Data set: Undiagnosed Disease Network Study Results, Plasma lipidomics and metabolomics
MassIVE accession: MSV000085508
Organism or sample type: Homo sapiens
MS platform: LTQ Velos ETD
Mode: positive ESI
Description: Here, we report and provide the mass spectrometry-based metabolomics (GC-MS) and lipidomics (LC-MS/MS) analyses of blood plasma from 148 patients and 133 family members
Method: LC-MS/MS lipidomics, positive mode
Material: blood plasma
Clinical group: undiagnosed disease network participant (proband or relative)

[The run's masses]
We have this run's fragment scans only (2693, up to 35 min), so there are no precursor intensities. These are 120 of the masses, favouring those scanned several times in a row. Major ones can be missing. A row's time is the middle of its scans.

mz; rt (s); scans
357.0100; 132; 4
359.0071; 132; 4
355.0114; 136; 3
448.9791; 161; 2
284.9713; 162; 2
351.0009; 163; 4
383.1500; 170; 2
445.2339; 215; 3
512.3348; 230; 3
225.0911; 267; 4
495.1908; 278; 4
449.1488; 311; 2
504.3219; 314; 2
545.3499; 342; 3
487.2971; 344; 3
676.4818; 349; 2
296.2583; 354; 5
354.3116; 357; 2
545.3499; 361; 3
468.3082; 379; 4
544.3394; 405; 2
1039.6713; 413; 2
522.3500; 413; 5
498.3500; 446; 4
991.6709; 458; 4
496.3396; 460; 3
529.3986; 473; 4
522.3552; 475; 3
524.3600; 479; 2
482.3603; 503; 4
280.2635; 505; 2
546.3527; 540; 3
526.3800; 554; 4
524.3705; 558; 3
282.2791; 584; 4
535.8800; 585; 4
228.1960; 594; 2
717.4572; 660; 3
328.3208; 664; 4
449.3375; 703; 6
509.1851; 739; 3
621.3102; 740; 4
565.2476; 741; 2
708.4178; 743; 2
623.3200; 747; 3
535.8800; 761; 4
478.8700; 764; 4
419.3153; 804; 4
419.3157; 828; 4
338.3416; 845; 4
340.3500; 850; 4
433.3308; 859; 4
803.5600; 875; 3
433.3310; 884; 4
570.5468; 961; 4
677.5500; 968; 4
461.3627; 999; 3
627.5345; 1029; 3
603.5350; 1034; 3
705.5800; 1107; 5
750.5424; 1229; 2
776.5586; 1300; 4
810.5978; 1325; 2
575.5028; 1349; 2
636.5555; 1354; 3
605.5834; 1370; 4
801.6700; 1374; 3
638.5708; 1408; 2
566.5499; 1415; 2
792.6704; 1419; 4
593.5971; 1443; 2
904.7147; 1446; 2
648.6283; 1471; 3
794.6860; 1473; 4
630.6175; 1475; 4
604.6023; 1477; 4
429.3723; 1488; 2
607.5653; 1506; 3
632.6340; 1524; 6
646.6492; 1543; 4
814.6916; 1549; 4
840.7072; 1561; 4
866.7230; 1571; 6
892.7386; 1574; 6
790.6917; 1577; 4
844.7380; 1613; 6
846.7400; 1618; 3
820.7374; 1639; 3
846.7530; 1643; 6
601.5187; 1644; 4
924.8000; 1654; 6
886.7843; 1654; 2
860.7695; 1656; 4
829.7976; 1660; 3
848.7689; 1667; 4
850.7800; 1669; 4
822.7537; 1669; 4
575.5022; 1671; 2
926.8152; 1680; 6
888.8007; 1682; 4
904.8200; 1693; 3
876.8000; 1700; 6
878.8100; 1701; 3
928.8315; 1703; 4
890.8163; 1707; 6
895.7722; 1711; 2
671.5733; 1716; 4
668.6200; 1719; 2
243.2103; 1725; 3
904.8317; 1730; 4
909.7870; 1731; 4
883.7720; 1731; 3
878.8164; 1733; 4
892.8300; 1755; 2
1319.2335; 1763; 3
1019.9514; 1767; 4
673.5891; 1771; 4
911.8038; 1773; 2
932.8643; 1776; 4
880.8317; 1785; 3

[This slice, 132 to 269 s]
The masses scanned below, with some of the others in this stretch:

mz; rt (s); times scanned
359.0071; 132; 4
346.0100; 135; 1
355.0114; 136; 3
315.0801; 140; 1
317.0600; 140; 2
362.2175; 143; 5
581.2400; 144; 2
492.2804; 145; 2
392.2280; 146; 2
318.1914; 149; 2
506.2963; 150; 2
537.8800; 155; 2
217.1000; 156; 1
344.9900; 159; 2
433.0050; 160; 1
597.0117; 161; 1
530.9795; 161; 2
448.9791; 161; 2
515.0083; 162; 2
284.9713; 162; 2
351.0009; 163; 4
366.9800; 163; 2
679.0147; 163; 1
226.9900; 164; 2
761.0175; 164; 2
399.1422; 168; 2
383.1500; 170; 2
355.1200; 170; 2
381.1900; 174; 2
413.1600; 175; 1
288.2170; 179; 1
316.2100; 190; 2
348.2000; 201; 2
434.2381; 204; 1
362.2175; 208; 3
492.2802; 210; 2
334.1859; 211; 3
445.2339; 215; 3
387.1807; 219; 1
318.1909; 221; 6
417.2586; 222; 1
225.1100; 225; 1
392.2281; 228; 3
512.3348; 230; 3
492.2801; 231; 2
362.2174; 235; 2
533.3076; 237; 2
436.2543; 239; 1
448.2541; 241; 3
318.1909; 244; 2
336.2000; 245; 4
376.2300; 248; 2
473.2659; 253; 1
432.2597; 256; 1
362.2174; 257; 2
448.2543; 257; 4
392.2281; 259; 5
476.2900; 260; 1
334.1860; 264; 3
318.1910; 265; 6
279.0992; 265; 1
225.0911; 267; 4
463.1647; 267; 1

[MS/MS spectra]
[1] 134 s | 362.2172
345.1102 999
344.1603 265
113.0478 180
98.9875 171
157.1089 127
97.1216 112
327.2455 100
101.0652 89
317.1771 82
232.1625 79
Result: Ion formula C17H32NO7+; adduct and structure open. A better scan would help confirm this. Much of the strong signal is not assigned to this ion.

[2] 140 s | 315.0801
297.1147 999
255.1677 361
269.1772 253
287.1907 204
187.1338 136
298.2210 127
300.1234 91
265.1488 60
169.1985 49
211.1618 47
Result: Best ion formula, uncertain: C10H16N2NaO8+. Another ion of the same compound would help confirm this.

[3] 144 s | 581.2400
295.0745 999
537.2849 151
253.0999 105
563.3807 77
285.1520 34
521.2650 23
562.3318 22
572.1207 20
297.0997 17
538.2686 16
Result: Best ion formula, uncertain: C33H33N4O6+. Likely class: Tetrapyrroles and derivatives. A better scan would help confirm this.
Peak formulas, by exact mass: m/z 295.0745 C21H11O2+

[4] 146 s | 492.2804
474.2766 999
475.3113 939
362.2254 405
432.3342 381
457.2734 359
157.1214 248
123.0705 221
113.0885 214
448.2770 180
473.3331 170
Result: Ion formula C23H42NO10+; adduct and structure open. A better scan would help confirm this.

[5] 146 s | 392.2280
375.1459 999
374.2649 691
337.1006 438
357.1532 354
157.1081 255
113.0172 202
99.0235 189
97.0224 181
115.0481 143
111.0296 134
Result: Best ion formula, uncertain: C18H34NO8+. A better scan would help confirm this. Much of the strong signal is not assigned to this ion.

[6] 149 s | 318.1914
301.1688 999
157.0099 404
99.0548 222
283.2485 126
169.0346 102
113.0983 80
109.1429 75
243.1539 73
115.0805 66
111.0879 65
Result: Ion formula C15H28NO6+; adduct and structure open. A better scan would help confirm this.

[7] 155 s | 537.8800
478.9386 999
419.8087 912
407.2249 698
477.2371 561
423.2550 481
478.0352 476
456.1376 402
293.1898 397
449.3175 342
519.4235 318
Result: Likely inorganic or metal-containing ion. A better scan would help confirm this.

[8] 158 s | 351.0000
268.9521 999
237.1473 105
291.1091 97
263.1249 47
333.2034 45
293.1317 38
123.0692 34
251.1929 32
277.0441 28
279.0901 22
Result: Likely salt cluster ion: C8H12O8Na5+. A better scan would help confirm this.

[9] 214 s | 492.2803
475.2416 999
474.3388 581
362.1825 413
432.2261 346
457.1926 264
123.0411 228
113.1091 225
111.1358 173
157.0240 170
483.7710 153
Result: Ion formula C23H42NO10+; adduct and structure open. A better scan would help confirm this.

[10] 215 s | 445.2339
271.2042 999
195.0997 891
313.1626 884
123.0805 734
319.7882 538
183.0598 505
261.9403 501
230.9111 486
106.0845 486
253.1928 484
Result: Best ion formula, uncertain: C24H33N2O6+. A better scan would help confirm this.

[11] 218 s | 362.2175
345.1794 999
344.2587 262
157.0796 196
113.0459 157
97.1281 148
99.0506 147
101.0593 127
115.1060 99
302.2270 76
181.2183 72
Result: Ion formula C17H32NO7+; adduct and structure open. A better scan would help confirm this.

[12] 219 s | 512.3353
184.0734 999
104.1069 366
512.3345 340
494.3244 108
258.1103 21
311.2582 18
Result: Tentatively the lipid LPC 16:0;O (C24H50NO8P, [M+H]+).
Peak formulas, by exact mass: m/z 104.1069 C5H14NO+; m/z 184.0734 C5H15NO4P+; m/z 494.3244 C24H49NO7P+ (H2O lost); m/z 512.3345 C24H51NO8P+ precursor

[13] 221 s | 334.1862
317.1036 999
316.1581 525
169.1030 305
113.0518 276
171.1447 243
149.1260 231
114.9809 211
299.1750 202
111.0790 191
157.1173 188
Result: Ion formula C15H28NO7+; adduct and structure open. A better scan would help confirm this.

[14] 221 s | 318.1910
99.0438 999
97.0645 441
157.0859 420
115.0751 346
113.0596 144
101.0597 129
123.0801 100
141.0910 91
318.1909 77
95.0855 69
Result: Ion C15H28NO6+, likely [M+NH4]+ of C15H24O6; structure open.
Ranked candidates for C15H24O6 [M+NH4]+: CC=COC1C(C2COC(C)(C)O2)OC2OC(C)(C)OC21 0.11; not listed 0.89
Peak formulas, by exact mass: m/z 95.0855 C7H11+; m/z 97.0645 C6H9O+; m/z 99.0438 C5H7O2+; m/z 101.0597 C5H9O2+; m/z 113.0596 C6H9O2+; m/z 115.0751 C6H11O2+; m/z 123.0801 C8H11O+; m/z 141.0910 C8H13O2+; m/z 157.0859 C8H13O3+; m/z 318.1909 C15H28NO6+ precursor

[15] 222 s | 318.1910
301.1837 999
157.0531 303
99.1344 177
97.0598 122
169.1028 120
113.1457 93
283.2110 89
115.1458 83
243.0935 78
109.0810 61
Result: Best ion formula, uncertain: C15H28NO6+. A better scan would help confirm this. Much of the strong signal is not assigned to this ion.

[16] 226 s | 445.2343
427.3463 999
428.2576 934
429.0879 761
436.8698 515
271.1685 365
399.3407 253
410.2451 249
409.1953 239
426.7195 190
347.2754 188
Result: Best ion formula, uncertain: C24H33N2O6+. A better scan would help confirm this. Much of the strong signal is not assigned to this ion.

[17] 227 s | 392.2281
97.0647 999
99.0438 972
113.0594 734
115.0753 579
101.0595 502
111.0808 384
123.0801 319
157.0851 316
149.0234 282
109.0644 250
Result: Best ion formula, uncertain: C18H34NO8+.
Peak formulas, by exact mass: m/z 97.0647 C6H9O+; m/z 99.0438 C5H7O2+; m/z 101.0595 C5H9O2+; m/z 109.0644 C7H9O+; m/z 111.0808 C7H11O+; m/z 113.0594 C6H9O2+; m/z 115.0753 C6H11O2+; m/z 123.0801 C8H11O+; m/z 149.0234 C8H5O3+; m/z 157.0851 C8H13O3+

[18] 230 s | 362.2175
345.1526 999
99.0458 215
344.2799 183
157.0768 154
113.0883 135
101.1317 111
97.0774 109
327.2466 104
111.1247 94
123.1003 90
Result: Ion formula C17H32NO7+; adduct and structure open. A better scan would help confirm this. Much of the strong signal is not assigned to this ion.

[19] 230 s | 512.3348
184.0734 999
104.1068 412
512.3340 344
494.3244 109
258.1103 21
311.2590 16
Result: Tentatively the lipid LPC 16:0;O (C24H50NO8P, [M+H]+).
Peak formulas, by exact mass: m/z 104.1068 C5H14NO+; m/z 184.0734 C5H15NO4P+; m/z 494.3244 C24H49NO7P+ (H2O lost); m/z 512.3340 C24H51NO8P+ precursor

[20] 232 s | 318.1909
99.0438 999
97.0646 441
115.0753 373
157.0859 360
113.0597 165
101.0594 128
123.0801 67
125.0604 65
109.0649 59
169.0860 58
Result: Ion C15H28NO6+, likely [M+NH4]+ of C15H24O6; structure open.
Ranked candidates for C15H24O6 [M+NH4]+: CC=COC1C(C2COC(C)(C)O2)OC2OC(C)(C)OC21 0.11; not listed 0.89
Peak formulas, by exact mass: m/z 97.0646 C6H9O+; m/z 99.0438 C5H7O2+; m/z 101.0594 C5H9O2+; m/z 109.0649 C7H9O+; m/z 113.0597 C6H9O2+; m/z 115.0753 C6H11O2+; m/z 123.0801 C8H11O+; m/z 125.0604 C7H9O2+; m/z 157.0859 C8H13O3+; m/z 169.0860 C9H13O3+

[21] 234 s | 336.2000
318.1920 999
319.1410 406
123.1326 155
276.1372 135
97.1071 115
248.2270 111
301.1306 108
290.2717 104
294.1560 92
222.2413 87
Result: No formula scored well. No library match.

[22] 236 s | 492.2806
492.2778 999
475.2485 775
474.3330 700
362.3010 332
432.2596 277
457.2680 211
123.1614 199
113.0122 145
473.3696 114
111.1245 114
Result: Ion formula C23H42NO10+; adduct and structure open. A better scan would help confirm this.

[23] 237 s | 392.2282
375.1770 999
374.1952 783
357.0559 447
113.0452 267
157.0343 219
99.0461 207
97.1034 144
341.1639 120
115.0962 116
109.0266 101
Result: Best ion formula, uncertain: C18H34NO8+. A better scan would help confirm this.

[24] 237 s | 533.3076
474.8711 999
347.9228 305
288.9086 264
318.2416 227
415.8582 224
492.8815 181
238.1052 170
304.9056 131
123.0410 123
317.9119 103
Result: No formula scored well. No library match.

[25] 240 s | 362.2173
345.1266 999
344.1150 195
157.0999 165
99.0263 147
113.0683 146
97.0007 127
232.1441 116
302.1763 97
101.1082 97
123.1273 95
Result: Ion formula C17H32NO7+; adduct and structure open. A better scan would help confirm this. Much of the strong signal is not assigned to this ion.

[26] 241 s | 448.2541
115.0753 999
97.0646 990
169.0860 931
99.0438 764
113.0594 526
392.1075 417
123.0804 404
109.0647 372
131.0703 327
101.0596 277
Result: Best ion formula, uncertain: C21H38NO9+.
Peak formulas, by exact mass: m/z 97.0646 C6H9O+; m/z 99.0438 C5H7O2+; m/z 101.0596 C5H9O2+; m/z 109.0647 C7H9O+; m/z 113.0594 C6H9O2+; m/z 115.0753 C6H11O2+; m/z 123.0804 C8H11O+; m/z 131.0703 C6H11O3+; m/z 169.0860 C9H13O3+

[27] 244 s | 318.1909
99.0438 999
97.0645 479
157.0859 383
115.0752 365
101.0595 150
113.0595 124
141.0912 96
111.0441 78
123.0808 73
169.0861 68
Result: Ion C15H28NO6+, likely [M+NH4]+ of C15H24O6; structure open.
Ranked candidates for C15H24O6 [M+NH4]+: CC=COC1C(C2COC(C)(C)O2)OC2OC(C)(C)OC21 0.11; not listed 0.89
Peak formulas, by exact mass: m/z 97.0645 C6H9O+; m/z 99.0438 C5H7O2+; m/z 101.0595 C5H9O2+; m/z 111.0441 C6H7O2+; m/z 113.0595 C6H9O2+; m/z 115.0752 C6H11O2+; m/z 123.0808 C8H11O+; m/z 141.0912 C8H13O2+; m/z 157.0859 C8H13O3+; m/z 169.0861 C9H13O3+

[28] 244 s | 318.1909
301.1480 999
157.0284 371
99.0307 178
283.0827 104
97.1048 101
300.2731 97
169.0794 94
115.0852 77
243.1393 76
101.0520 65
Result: Ion formula C15H28NO6+; adduct and structure open. A better scan would help confirm this. Much of the strong signal is not assigned to this ion.

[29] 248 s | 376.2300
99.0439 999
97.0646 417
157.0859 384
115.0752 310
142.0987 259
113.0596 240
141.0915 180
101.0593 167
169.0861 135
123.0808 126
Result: Ranked ion formulas (unconfirmed): C16H35NNaO7+ 0.76. Top candidate: [M+Na]+ of C16H35NO7. Assuming C16H35NNaO7+: fragments: 169.0861 C9H13O3+, 157.0859 C8H13O3+, 141.0915 C8H13O2+, 123.0808 C8H11O+, 115.0752 C6H11O2+, 113.0596 C6H9O2+, 101.0593 C5H9O2+, 99.0439 C5H7O2+, 97.0646 C6H9O+. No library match.

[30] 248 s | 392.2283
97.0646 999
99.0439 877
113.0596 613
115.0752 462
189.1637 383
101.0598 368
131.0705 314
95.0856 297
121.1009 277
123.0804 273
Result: Best ion formula, uncertain: C18H34NO8+.
Peak formulas, by exact mass: m/z 95.0856 C7H11+; m/z 97.0646 C6H9O+; m/z 99.0439 C5H7O2+; m/z 101.0598 C5H9O2+; m/z 113.0596 C6H9O2+; m/z 115.0752 C6H11O2+; m/z 121.1009 C9H13+; m/z 123.0804 C8H11O+; m/z 131.0705 C6H11O3+; m/z 189.1637 C14H21+

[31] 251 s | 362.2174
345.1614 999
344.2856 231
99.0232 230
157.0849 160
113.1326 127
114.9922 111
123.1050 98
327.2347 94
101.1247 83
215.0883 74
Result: Ion formula C17H32NO7+; adduct and structure open. A better scan would help confirm this.

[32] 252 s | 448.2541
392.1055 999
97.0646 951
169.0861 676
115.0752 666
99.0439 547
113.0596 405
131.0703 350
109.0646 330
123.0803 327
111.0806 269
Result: Small ions: 131.0703 C6H11O3+, 123.0803 C8H11O+, 115.0752 C6H11O2+, 113.0596 C6H9O2+, 111.0806 C7H11O+, 109.0646 C7H9O+, 99.0439 C5H7O2+, 97.0646 C6H9O+. No formula scored well. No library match.

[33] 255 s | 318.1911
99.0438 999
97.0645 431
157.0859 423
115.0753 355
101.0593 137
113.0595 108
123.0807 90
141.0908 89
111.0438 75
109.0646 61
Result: Ion C15H28NO6+, likely [M+NH4]+ of C15H24O6; structure open.
Ranked candidates for C15H24O6 [M+NH4]+: CC=COC1C(C2COC(C)(C)O2)OC2OC(C)(C)OC21 0.11; not listed 0.89
Peak formulas, by exact mass: m/z 97.0645 C6H9O+; m/z 99.0438 C5H7O2+; m/z 101.0593 C5H9O2+; m/z 109.0646 C7H9O+; m/z 111.0438 C6H7O2+; m/z 113.0595 C6H9O2+; m/z 115.0753 C6H11O2+; m/z 123.0807 C8H11O+; m/z 141.0908 C8H13O2+; m/z 157.0859 C8H13O3+

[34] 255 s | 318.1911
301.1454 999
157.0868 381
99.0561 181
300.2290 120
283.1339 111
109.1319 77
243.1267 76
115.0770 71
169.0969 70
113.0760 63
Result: Ion formula C15H28NO6+; adduct and structure open. A better scan would help confirm this. Much of the strong signal is not assigned to this ion.

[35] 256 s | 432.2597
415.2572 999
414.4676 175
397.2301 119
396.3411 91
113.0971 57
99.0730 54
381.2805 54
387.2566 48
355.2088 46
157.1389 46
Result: Best ion formula, uncertain: C21H38NO8+. A better scan would help confirm this.
Peak formulas, by exact mass: m/z 415.2572 C21H37NO7+•

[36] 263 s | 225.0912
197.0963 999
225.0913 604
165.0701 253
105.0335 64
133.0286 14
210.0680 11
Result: Tentatively methyl 2-hydroxy-2,2-diphenylacetate, COC(=O)C(O)(c1ccccc1)c1ccccc1 (C15H14O3, [M+H-H2O]+).
Ranked candidates for C15H14O3 [M+H-H2O]+: methyl 2-hydroxy-2,2-diphenylacetate, COC(=O)C(O)(c1ccccc1)c1ccccc1 0.69; not listed 0.31
Peak formulas, by exact mass: m/z 105.0335 C7H5O+; m/z 165.0701 C13H9+ (C2H4O2 lost); m/z 197.0963 C14H13O+ (CO lost); m/z 225.0913 C15H13O2+ precursor

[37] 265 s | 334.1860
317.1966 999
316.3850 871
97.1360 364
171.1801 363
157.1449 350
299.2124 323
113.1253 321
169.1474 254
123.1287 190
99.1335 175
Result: Ion formula C15H28NO7+; adduct and structure open. A better scan would help confirm this.

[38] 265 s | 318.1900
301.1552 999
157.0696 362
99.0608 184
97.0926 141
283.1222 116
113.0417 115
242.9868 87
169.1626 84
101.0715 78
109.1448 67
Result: Ion formula C15H28NO6+; adduct and structure open. A better scan would help confirm this. Much of the strong signal is not assigned to this ion.

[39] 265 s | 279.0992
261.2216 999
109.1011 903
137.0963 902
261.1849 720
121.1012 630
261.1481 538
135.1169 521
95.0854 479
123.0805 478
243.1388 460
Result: Small ions: 137.0963 C9H13O+, 135.1169 C10H15+, 123.0805 C8H11O+, 121.1012 C9H13+, 109.1011 C8H13+, 95.0854 C7H11+. No formula scored well. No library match.

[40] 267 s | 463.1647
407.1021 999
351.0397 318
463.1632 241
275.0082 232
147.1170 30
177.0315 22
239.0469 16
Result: Mass differences fit C4H8 to 407.1021. Ranked ion formulas (unconfirmed): C21H27N4O6S+ 0.18. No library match.

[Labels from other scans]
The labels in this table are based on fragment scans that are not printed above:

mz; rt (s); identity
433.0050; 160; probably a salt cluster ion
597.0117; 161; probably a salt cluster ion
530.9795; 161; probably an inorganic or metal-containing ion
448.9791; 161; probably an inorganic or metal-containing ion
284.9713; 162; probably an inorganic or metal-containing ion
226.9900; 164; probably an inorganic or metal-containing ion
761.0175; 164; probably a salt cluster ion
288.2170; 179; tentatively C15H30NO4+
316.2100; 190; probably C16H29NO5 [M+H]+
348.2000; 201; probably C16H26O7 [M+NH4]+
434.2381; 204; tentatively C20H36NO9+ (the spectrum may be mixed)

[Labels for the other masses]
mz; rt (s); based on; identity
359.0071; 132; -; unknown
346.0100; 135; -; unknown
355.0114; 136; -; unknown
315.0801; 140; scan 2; tentatively C10H16N2NaO8+
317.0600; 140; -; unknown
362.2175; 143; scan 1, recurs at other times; probably C17H32NO7+ (the spectrum may be mixed) (perhaps background, or a peak's tail)
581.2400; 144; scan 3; tentatively C33H33N4O6+
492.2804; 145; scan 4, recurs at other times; probably C23H42NO10+ (perhaps background, or a peak's tail)
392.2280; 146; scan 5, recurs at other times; tentatively C18H34NO8+ (the spectrum may be mixed) (perhaps background, or a peak's tail)
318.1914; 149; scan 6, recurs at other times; probably C15H28NO6+ (perhaps background, or a peak's tail)
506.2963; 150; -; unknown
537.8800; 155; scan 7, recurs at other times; probably an inorganic or metal-containing ion (perhaps background, or a peak's tail)
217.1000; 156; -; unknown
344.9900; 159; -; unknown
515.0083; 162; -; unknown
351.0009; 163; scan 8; probably a salt cluster ion
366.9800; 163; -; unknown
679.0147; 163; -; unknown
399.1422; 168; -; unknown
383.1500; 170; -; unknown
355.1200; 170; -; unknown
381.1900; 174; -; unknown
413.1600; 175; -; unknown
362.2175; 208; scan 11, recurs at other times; probably C17H32NO7+ (perhaps background, or a peak's tail)
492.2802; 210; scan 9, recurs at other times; probably C23H42NO10+ (perhaps background, or a peak's tail)
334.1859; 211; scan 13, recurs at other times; probably C15H28NO7+ (perhaps background, or a peak's tail)
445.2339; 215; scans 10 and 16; tentatively C24H33N2O6+
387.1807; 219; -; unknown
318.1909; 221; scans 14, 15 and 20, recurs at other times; probably C15H24O6 [M+NH4]+ (perhaps background, or a peak's tail)
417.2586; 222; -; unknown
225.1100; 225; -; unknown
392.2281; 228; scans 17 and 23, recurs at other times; tentatively C18H34NO8+ (perhaps background, or a peak's tail)
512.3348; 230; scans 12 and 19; tentatively LPC 16:0;O, C24H50NO8P [M+H]+
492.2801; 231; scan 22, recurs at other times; probably C23H42NO10+ (perhaps background, or a peak's tail)
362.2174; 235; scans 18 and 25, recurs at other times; probably C17H32NO7+ (the spectrum may be mixed) (perhaps background, or a peak's tail)
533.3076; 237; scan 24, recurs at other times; unknown (perhaps background, or a peak's tail)
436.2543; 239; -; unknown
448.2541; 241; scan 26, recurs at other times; tentatively C21H38NO9+ (perhaps background, or a peak's tail)
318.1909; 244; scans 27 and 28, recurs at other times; probably C15H24O6 [M+NH4]+ (perhaps background, or a peak's tail)
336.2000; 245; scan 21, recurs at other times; unknown (perhaps background, or a peak's tail)
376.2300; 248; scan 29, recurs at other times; unknown (perhaps background, or a peak's tail)
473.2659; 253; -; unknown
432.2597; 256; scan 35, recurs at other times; tentatively C21H38NO8+ (perhaps background, or a peak's tail)
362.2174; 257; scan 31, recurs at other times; probably C17H32NO7+ (perhaps background, or a peak's tail)
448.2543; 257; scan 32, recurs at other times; unknown (perhaps background, or a peak's tail)
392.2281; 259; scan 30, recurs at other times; tentatively C18H34NO8+ (perhaps background, or a peak's tail)
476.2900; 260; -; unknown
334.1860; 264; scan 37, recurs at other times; probably C15H28NO7+ (perhaps background, or a peak's tail)
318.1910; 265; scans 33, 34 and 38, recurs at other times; probably C15H24O6 [M+NH4]+ (perhaps background, or a peak's tail)
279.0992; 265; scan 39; unknown
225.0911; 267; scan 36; tentatively methyl 2-hydroxy-2,2-diphenylacetate, C15H14O3 [M+H-H2O]+
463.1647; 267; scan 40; unknown